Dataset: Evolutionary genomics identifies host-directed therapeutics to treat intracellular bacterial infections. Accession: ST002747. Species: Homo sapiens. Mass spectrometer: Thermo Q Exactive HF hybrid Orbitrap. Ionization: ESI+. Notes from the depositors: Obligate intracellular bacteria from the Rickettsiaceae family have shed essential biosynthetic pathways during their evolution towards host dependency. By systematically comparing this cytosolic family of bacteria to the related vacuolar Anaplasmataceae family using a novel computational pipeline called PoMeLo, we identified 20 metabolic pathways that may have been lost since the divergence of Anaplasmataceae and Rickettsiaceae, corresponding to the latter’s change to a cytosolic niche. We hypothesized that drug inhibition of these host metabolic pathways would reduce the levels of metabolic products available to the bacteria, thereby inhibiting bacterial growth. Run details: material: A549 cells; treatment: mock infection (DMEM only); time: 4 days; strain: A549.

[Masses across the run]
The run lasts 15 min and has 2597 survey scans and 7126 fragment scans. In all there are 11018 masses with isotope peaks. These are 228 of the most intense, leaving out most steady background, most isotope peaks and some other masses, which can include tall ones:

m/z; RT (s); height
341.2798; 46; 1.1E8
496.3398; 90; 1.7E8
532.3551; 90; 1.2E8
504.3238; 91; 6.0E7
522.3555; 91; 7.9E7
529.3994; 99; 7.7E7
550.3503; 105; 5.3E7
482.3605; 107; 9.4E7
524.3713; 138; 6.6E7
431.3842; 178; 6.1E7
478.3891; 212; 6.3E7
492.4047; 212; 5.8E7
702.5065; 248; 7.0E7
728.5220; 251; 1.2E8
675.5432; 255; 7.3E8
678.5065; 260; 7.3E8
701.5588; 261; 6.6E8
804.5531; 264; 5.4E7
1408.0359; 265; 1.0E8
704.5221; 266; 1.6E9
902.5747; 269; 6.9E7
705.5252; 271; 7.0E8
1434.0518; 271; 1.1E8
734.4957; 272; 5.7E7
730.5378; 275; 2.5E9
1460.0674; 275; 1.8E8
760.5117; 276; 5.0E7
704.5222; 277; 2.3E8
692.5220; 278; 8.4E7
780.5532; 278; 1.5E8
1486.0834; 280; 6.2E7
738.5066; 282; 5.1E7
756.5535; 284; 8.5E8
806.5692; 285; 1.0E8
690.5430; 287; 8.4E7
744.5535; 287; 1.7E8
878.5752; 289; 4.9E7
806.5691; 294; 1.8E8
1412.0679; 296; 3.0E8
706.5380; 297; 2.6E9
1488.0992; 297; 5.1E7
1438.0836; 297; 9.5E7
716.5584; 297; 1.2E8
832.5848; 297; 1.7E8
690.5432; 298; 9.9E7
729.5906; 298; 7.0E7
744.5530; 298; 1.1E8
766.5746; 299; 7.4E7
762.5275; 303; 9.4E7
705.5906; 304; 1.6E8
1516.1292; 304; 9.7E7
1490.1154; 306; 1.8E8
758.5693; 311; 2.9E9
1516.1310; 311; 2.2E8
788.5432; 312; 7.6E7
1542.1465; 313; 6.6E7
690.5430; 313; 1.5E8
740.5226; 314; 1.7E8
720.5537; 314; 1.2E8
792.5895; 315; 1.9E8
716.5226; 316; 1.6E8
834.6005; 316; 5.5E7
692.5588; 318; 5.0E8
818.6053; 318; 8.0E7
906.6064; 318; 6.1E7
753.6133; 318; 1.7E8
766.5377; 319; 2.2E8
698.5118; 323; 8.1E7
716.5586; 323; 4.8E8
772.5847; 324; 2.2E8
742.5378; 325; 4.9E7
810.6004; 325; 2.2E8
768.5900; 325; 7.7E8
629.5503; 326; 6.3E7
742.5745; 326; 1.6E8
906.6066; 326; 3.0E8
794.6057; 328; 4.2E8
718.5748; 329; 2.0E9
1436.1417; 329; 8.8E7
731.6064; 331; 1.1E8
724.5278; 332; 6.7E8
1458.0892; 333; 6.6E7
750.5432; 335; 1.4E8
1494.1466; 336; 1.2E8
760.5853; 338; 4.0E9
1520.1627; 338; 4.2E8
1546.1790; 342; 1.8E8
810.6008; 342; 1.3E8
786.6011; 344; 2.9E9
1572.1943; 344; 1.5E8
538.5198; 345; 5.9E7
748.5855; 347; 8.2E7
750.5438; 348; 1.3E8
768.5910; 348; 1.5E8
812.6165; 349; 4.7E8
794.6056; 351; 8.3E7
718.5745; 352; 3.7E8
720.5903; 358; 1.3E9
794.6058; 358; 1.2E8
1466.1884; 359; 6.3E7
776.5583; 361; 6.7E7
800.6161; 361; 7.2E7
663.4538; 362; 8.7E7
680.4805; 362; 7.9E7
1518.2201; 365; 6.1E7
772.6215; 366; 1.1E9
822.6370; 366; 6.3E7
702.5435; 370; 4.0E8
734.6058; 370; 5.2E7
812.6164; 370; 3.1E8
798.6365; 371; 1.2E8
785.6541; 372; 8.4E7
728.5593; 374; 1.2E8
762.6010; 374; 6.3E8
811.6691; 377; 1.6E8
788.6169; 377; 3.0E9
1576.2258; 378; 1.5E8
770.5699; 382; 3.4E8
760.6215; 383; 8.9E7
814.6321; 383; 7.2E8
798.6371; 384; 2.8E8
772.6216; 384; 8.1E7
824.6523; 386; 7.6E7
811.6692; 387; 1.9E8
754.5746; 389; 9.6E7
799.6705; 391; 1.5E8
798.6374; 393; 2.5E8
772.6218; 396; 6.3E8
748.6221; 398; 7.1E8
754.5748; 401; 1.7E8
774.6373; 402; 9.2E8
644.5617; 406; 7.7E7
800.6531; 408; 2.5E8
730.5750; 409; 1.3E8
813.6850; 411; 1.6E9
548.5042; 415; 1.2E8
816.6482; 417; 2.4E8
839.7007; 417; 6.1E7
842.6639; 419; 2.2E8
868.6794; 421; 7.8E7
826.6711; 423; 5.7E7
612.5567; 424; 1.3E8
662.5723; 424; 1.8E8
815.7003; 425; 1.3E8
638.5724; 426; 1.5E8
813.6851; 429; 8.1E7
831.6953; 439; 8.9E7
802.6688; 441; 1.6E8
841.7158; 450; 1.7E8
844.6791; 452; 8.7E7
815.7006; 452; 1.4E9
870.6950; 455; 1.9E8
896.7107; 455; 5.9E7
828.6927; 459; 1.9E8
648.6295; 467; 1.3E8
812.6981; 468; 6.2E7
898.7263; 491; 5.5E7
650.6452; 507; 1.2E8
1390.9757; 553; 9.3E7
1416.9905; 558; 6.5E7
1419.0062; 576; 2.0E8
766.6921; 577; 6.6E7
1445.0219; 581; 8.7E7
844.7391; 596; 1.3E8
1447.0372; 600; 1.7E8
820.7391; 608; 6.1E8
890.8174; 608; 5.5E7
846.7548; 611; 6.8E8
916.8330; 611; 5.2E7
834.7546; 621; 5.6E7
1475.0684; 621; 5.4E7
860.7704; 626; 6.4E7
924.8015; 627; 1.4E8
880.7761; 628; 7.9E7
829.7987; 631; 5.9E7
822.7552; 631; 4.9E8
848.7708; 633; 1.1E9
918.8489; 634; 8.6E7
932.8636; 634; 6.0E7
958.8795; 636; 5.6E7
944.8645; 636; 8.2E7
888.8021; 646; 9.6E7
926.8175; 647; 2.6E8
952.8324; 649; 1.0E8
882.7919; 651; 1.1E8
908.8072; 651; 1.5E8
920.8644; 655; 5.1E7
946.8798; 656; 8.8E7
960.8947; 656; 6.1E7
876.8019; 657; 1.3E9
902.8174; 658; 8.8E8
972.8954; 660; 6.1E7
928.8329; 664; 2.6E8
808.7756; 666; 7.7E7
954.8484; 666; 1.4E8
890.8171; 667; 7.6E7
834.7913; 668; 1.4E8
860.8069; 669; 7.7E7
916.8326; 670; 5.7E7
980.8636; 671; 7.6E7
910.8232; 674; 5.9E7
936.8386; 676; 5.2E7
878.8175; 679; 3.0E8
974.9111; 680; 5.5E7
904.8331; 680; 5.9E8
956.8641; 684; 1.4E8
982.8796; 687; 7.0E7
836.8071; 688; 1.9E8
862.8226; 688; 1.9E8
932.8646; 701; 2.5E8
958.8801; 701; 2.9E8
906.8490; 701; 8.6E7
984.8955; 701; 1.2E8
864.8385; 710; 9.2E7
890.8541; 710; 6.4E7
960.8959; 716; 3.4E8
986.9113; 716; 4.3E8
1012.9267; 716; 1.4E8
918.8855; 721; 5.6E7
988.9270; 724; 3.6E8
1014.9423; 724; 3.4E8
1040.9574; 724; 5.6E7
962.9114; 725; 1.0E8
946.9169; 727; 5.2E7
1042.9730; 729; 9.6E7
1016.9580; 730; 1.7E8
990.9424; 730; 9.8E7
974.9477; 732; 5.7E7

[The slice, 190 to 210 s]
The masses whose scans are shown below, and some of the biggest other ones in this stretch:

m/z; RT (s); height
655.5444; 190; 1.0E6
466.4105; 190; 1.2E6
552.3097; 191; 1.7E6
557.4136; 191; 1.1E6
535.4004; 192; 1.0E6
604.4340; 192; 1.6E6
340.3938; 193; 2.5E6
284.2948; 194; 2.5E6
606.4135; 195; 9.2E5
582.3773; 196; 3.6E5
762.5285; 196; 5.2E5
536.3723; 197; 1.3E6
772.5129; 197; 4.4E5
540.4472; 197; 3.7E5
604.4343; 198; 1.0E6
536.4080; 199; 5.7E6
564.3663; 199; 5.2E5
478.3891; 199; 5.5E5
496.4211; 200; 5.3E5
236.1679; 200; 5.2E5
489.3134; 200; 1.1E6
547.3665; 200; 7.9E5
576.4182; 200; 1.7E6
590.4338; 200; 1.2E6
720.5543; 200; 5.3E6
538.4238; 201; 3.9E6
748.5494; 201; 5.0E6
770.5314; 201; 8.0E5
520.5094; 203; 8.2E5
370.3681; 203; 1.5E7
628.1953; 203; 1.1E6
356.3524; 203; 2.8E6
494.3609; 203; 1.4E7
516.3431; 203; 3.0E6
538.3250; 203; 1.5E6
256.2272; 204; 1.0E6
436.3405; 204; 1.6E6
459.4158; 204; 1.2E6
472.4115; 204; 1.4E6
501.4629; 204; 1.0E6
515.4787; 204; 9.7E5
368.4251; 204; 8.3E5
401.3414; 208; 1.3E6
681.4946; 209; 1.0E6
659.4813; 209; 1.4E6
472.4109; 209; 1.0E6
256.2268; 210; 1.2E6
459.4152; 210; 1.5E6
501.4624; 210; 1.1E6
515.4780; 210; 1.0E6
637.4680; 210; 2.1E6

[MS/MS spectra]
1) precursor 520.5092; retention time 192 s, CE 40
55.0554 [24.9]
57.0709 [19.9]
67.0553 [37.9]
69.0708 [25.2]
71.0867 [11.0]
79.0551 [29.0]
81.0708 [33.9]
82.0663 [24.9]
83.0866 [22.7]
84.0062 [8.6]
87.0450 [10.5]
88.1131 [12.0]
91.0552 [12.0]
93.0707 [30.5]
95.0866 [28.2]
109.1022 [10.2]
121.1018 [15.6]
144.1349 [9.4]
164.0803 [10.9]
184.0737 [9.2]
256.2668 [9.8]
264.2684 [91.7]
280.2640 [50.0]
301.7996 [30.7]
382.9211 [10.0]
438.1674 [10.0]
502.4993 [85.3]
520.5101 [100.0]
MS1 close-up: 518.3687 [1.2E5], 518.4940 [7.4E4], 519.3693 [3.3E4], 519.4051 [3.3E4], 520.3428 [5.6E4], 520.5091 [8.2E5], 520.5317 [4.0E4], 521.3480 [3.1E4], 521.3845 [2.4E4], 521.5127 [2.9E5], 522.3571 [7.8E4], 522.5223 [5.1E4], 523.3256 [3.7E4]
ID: Ion formula C34H66NO2+; adduct and structure open. (p = 0.99).
Peaks: 55.0554: C4H7+; 57.0709: C4H9+; 67.0553: C5H7+; 69.0708: C5H9+; 71.0867: C5H11+; 79.0551: C6H7+; 81.0708: C6H9+; 82.0663: C5H8N+; 83.0866: C6H11+; 87.0450: C4H7O2+; 88.1131: C5H14N+; 91.0552: C7H7+; 93.0707: C7H9+; 95.0866: C7H11+; 109.1022: C8H13+; 121.1018: C9H13+; 520.5101: precursor

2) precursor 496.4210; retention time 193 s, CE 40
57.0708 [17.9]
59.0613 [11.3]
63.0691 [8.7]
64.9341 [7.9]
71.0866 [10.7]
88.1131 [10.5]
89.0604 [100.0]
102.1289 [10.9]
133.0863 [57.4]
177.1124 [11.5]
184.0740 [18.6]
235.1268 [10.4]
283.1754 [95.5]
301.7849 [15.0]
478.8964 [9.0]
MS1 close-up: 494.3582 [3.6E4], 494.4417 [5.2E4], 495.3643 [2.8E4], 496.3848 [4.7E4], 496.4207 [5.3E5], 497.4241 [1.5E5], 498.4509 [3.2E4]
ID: C26H58NO7+; most likely C26H54O7 as [M+NH4]+. No structure assigned. (p = 0.87).
Peaks: 57.0708: C4H9+; 71.0866: C5H11+

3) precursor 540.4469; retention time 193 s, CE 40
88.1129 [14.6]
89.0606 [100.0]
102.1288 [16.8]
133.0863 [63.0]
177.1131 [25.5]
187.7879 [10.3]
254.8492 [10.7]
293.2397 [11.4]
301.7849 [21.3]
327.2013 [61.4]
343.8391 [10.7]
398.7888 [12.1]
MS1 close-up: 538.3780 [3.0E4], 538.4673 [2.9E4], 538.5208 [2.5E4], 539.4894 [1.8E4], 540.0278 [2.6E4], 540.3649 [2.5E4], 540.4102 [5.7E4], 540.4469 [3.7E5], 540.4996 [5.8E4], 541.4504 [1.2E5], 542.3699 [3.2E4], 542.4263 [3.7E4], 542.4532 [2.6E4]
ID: Tentatively CCCCCCCCCCCCCCOCCOCCOCCOCCOCCOCCOCCO or a related isomer (C28H58O8, [M+NH4]+). (p = 0.58) Likely class: Organooxygen compounds.

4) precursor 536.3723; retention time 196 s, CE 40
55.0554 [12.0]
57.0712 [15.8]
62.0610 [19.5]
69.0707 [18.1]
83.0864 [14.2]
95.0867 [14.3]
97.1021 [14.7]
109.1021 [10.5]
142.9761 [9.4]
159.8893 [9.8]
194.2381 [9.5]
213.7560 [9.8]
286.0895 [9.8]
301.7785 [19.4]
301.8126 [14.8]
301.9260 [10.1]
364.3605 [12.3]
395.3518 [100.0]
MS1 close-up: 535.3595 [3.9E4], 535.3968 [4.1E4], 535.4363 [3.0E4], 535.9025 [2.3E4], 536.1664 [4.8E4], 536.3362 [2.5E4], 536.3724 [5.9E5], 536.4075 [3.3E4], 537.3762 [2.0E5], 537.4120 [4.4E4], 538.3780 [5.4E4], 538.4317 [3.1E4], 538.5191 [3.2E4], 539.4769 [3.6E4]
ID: Tentative composition C27H55NO7P+. A better scan would help confirm this.

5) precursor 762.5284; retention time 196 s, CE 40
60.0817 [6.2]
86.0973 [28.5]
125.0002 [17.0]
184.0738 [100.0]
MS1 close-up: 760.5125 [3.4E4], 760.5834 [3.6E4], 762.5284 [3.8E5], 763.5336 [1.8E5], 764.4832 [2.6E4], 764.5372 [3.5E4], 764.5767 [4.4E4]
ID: C40H77NO10P+; most likely C40H76NO10P as [M+H]+. No structure assigned. (p = 0.94). Likely class: Glycerophospholipids.
Peaks: 60.0817: C3H10N+; 86.0973: C5H12N+; 125.0002: C2H6O4P+; 184.0738: C5H15NO4P+

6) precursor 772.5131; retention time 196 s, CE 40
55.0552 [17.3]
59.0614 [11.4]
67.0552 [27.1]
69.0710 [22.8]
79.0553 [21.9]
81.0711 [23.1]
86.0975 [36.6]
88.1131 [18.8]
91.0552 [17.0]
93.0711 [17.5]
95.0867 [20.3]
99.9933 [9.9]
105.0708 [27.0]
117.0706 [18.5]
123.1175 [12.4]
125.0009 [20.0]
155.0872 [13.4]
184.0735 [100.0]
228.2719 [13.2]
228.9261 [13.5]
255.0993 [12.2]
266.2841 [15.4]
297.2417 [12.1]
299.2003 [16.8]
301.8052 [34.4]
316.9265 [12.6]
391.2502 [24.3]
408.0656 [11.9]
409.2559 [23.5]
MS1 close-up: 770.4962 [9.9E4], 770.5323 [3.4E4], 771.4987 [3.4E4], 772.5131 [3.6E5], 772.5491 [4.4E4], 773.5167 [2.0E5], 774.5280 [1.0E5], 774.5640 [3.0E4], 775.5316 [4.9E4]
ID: Tentative composition C41H75NO10P+. (p = 0.53).
Peaks: 55.0552: C4H7+; 67.0552: C5H7+; 69.0710: C5H9+; 79.0553: C6H7+; 81.0711: C6H9+; 86.0975: C5H12N+; 88.1131: C5H14N+; 91.0552: C7H7+; 93.0711: C7H9+; 95.0867: C7H11+; 105.0708: C8H9+; 117.0706: C9H9+; 123.1175: C9H15+; 125.0009: C2H6O4P+; 155.0872: C12H11+; 184.0735: C5H15NO4P+; 228.9261: C2NO10P+•; 299.2003: C13H32O5P+; 391.2502: C23H35O5+; 409.2559: C30H33O+

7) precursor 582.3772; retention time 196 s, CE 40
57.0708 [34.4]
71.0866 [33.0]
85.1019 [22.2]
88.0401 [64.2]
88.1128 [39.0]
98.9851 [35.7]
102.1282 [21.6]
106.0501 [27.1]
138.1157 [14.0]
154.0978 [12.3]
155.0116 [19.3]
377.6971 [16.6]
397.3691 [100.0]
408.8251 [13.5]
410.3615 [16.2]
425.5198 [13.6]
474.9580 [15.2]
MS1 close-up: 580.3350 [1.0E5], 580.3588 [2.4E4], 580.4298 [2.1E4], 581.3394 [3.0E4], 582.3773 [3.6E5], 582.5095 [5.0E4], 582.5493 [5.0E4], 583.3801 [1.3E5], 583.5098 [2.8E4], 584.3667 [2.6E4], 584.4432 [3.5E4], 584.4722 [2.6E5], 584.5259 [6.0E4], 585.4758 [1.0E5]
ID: A weak lead: LPS 22:0, C28H56NO9P, [M+H]+. (p = 0.51).
Peaks: 57.0708: C4H9+; 71.0866: C5H11+; 85.1019: C6H13+; 88.0401: C3H6NO2+; 88.1128: C5H14N+; 98.9851: H4O4P+; 102.1282: C6H16N+; 106.0501: C3H8NO3+; 155.0116: C3H8O5P+; 397.3691: C25H49O3+

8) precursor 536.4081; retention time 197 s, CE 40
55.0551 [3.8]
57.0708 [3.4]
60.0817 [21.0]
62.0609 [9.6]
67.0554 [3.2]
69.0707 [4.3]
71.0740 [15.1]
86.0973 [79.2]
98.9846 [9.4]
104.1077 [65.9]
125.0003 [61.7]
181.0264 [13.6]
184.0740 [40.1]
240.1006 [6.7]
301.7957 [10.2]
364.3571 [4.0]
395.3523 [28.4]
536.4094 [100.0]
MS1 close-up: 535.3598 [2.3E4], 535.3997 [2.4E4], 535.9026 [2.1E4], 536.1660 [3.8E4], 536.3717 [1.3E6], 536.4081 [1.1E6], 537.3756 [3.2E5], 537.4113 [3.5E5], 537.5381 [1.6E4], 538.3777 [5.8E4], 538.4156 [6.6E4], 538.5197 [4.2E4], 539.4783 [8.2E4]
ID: C28H59NO6P+; most likely C28H58NO6P as [M+H]+. No structure assigned. (p = 0.89) Likely class: Glycerophospholipids. The spectrum may be mixed.
Peaks: 55.0551: C4H7+; 57.0708: C4H9+; 60.0817: C3H10N+; 62.0609: C2H8NO+; 67.0554: C5H7+; 69.0707: C5H9+; 86.0973: C5H12N+; 98.9846: H4O4P+; 104.1077: C5H14NO+; 125.0003: C2H6O4P+; 181.0264: C5H10O5P+; 184.0740: C5H15NO4P+; 240.1006: C8H19NO5P+; 536.4094: precursor
Ranked candidates for C28H58NO6P [M+H]+: CCCCCCCCCCCCCCCCCCOCC(CP(=O)([O-])OCC[N+](C)(C)C)OC(C)=O (6%); CCCCCCCCCCCCC=CCCCCCOCC(COP(=O)([O-])OCC[N+](C)(C)C)OC (5%); not listed (89%)

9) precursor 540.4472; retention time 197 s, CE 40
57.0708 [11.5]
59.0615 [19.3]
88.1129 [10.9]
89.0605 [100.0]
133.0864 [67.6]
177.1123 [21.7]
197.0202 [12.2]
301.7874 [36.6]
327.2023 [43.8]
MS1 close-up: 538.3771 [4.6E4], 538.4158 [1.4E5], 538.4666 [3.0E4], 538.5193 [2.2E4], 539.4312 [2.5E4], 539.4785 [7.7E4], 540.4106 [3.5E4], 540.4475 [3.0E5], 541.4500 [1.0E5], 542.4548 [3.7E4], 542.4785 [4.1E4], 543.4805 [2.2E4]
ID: Tentatively CCCCCCCCCCCCCCOCCOCCOCCOCCOCCOCCOCCO or a related isomer (C28H58O8, [M+NH4]+). (p = 0.58). Likely class: Organooxygen compounds.
Peaks: 57.0708: C4H9+; 327.2023: C14H31O8+

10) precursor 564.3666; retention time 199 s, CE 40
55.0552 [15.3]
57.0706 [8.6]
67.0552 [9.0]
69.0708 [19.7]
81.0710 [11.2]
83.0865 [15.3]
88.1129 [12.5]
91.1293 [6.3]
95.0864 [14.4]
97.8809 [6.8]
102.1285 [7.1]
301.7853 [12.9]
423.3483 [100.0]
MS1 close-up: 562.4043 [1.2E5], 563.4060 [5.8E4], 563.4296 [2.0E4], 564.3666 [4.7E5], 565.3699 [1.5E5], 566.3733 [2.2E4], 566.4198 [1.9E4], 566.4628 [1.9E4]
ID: [M+H]+ of PE 23:1, C28H54NO8P. (p = 0.93).
Peaks: 55.0552: C4H7+; 57.0706: C4H9+; 67.0552: C5H7+; 69.0708: C5H9+; 81.0710: C6H9+; 83.0865: C6H11+; 88.1129: C5H14N+; 95.0864: C7H11+; 102.1285: C6H16N+; 423.3483: C26H47O4+

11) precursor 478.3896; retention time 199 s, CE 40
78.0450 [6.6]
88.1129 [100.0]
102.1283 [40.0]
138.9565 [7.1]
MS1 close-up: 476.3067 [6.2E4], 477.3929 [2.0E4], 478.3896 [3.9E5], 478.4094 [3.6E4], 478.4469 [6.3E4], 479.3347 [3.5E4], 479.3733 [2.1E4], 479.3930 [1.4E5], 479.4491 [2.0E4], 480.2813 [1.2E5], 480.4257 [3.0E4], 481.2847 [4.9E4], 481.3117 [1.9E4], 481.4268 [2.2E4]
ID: Ion formula C29H52NO4+; adduct and structure open. (p = 0.91). Likely class: Steroids and steroid derivatives. A better scan would help confirm this.
Peaks: 88.1129: C5H14N+; 102.1283: C6H16N+

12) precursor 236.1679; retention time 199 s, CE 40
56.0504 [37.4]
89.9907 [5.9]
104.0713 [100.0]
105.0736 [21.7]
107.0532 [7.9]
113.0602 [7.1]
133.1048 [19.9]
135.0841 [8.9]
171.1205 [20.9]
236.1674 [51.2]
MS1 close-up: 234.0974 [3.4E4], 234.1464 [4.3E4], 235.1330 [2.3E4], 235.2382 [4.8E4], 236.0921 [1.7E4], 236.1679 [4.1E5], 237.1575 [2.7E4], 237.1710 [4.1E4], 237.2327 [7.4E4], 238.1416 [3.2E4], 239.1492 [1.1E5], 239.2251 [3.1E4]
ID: Low-mass fragments fit 104.0713 C4H10NO2+.

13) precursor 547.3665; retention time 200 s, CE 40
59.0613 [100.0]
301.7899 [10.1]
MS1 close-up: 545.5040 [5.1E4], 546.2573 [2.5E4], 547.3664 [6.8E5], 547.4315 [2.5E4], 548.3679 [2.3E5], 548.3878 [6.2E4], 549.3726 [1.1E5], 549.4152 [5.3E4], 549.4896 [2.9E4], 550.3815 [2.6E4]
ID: Tentative composition C31H52N2O4P+. Another ion of the same compound would help confirm this. (p = 0.55).
Peaks: 59.0613: C2H7N2+

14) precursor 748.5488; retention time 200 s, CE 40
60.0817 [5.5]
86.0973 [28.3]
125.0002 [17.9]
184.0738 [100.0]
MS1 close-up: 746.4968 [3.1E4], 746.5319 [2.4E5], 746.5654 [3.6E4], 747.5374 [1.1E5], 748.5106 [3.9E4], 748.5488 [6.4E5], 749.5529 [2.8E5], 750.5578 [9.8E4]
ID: Likely the lipid PC 32:1;O (C40H78NO9P, [M+H]+). (p = 0.81).
Peaks: 60.0817: C3H10N+; 86.0973: C5H12N+; 125.0002: C2H6O4P+; 184.0738: C5H15NO4P+

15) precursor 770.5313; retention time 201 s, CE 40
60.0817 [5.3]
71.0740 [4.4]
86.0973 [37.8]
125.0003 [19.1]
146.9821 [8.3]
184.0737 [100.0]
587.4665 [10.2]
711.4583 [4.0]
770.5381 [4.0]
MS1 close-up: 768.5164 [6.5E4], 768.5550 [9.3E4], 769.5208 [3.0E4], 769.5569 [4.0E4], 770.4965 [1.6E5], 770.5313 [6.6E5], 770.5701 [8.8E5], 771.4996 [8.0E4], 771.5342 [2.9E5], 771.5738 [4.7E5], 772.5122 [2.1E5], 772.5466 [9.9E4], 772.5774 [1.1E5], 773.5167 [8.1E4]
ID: Ion formula C40H78NNaO9P+; adduct and structure open. (p = 0.92). Likely class: Glycerophospholipids. Another ion of the same compound would help confirm this.
Peaks: 60.0817: C3H10N+; 86.0973: C5H12N+; 146.9821: C2H5NaO4P+; 587.4665: C35H64NaO5+; 770.5381: precursor

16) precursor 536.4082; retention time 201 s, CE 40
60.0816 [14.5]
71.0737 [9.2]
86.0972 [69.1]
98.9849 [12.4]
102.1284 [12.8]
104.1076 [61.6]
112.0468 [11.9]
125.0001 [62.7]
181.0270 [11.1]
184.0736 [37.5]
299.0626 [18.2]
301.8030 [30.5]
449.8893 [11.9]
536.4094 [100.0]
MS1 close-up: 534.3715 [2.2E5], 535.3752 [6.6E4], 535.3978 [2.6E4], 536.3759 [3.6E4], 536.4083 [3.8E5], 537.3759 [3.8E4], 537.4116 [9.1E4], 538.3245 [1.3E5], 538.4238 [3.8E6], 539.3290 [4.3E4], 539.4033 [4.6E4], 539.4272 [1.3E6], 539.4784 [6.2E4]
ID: C28H59NO6P+; most likely C28H58NO6P as [M+H]+. No structure assigned. (p = 0.88). Likely class: Glycerophospholipids.
Peaks: 60.0816: C3H10N+; 86.0972: C5H12N+; 98.9849: H4O4P+; 102.1284: C6H16N+; 104.1076: C5H14NO+; 125.0001: C2H6O4P+; 181.0270: C5H10O5P+; 184.0736: C5H15NO4P+; 536.4094: precursor
Ranked candidates for C28H58NO6P [M+H]+: CCCCCCCCCCCCCCCCCCOCC(CP(=O)([O-])OCC[N+](C)(C)C)OC(C)=O (6%); CCCCCCCCCCCCC=CCCCCCOCC(COP(=O)([O-])OCC[N+](C)(C)C)OC (5%); not listed (89%)

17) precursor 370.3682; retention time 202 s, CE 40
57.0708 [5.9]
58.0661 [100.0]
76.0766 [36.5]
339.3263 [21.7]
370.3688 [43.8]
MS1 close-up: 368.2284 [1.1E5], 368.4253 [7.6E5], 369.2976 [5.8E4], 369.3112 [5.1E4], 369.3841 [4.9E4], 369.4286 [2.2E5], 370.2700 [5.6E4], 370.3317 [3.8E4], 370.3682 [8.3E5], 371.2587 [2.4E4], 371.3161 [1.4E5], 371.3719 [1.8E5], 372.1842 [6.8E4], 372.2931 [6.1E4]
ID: C23H48NO2+; most likely C23H47NO2 as [M+H]+. No structure assigned. (p = 0.99). Likely class: Fatty Acyls.
Peaks: 57.0708: C4H9+; 58.0661: C3H8N+; 76.0766: C3H10NO+; 370.3688: precursor
Ranked candidates for C23H47NO2 [M+H]+: CCCCCCCCCCCCCCCCCCCC(=O)N(C)CCO (in silico) (6%); N-(2-hydroxypropyl)icosanamide, CCCCCCCCCCCCCCCCCCCC(=O)NCC(C)O (4%); N-(2-hydroxyethyl)-N,3,7,11,15-pentamethylhexadecanamide, CC(C)CCCC(C)CCCC(C)CCCC(C)CC(=O)N(C)CCO (3%); not listed (87%)

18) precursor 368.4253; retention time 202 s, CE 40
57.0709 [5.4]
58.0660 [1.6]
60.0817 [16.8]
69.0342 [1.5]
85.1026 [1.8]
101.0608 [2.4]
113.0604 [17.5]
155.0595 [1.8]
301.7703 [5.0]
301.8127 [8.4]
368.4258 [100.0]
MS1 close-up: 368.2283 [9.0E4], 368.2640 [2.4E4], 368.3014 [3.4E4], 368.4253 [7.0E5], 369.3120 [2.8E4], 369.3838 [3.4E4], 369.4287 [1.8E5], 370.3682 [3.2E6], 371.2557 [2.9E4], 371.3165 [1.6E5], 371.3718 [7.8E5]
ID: Tentative composition C25H54N+. A better scan would help confirm this.

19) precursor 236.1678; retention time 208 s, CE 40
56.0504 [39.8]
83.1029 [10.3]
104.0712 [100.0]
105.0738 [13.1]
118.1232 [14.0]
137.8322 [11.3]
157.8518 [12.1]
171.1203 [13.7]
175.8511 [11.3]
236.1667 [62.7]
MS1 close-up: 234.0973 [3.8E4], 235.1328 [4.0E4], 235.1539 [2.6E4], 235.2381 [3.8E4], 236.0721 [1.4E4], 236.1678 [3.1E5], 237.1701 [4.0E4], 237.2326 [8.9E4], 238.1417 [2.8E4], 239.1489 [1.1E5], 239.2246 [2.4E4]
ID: Low-mass fragments fit 118.1232 C6H16NO+, 104.0712 C4H10NO2+.

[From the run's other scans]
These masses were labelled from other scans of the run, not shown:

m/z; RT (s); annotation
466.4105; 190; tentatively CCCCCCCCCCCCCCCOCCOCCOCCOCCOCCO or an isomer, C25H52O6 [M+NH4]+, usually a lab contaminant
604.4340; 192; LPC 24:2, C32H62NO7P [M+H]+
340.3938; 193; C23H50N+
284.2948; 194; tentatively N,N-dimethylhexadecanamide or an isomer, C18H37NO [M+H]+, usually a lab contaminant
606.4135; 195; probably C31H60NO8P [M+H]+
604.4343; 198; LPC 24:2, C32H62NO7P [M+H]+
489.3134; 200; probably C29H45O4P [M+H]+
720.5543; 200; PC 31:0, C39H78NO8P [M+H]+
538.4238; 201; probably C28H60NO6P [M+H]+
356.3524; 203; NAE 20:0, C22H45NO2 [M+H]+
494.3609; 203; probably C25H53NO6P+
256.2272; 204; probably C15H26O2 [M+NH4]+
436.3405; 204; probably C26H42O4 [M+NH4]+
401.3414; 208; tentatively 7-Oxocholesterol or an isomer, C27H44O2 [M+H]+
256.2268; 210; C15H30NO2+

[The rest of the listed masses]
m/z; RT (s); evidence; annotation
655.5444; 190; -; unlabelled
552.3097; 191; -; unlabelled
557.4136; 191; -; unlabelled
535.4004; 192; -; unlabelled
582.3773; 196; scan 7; tentatively LPS 22:0, C28H56NO9P [M+H]+
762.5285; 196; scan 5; probably C40H76NO10P [M+H]+
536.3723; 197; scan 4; tentatively C27H55NO7P+
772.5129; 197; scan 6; tentatively C41H75NO10P+
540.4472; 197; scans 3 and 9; tentatively CCCCCCCCCCCCCCOCCOCCOCCOCCOCCOCCOCCO or an isomer, C28H58O8 [M+NH4]+, usually a lab contaminant
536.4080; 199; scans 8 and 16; probably C28H58NO6P [M+H]+ (the spectrum may be mixed)
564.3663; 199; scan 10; PE 23:1, C28H54NO8P [M+H]+
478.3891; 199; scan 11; probably C29H52NO4+
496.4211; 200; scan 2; probably C26H54O7 [M+NH4]+
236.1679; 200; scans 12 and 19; unlabelled
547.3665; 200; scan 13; tentatively C31H52N2O4P+
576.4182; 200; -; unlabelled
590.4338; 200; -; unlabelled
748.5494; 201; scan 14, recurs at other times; likely PC 32:1;O, C40H78NO9P [M+H]+ (perhaps background, or a peak's tail)
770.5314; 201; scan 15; probably C40H78NNaO9P+
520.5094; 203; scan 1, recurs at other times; C34H66NO2+ (perhaps background, or a peak's tail)
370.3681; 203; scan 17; probably C23H47NO2 [M+H]+
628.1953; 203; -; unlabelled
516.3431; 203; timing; probably [M+Na]+ of the molecule that gives 494.3609 (C25H52NO6P)
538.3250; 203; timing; probably [M+2Na-H]+ of the molecule that gives 494.3609 (C25H52NO6P)
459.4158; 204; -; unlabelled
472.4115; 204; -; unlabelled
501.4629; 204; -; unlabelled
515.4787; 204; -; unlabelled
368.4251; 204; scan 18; tentatively C25H54N+
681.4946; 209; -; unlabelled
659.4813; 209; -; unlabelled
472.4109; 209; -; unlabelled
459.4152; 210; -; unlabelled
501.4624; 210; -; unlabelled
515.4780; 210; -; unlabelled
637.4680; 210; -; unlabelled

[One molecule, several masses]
- At 203 s, 3 masses probably come from one molecule, C25H52NO6P: 494.3609 [M+H]+, 516.3431 [M+Na]+ and 538.3250 [M+2Na-H]+.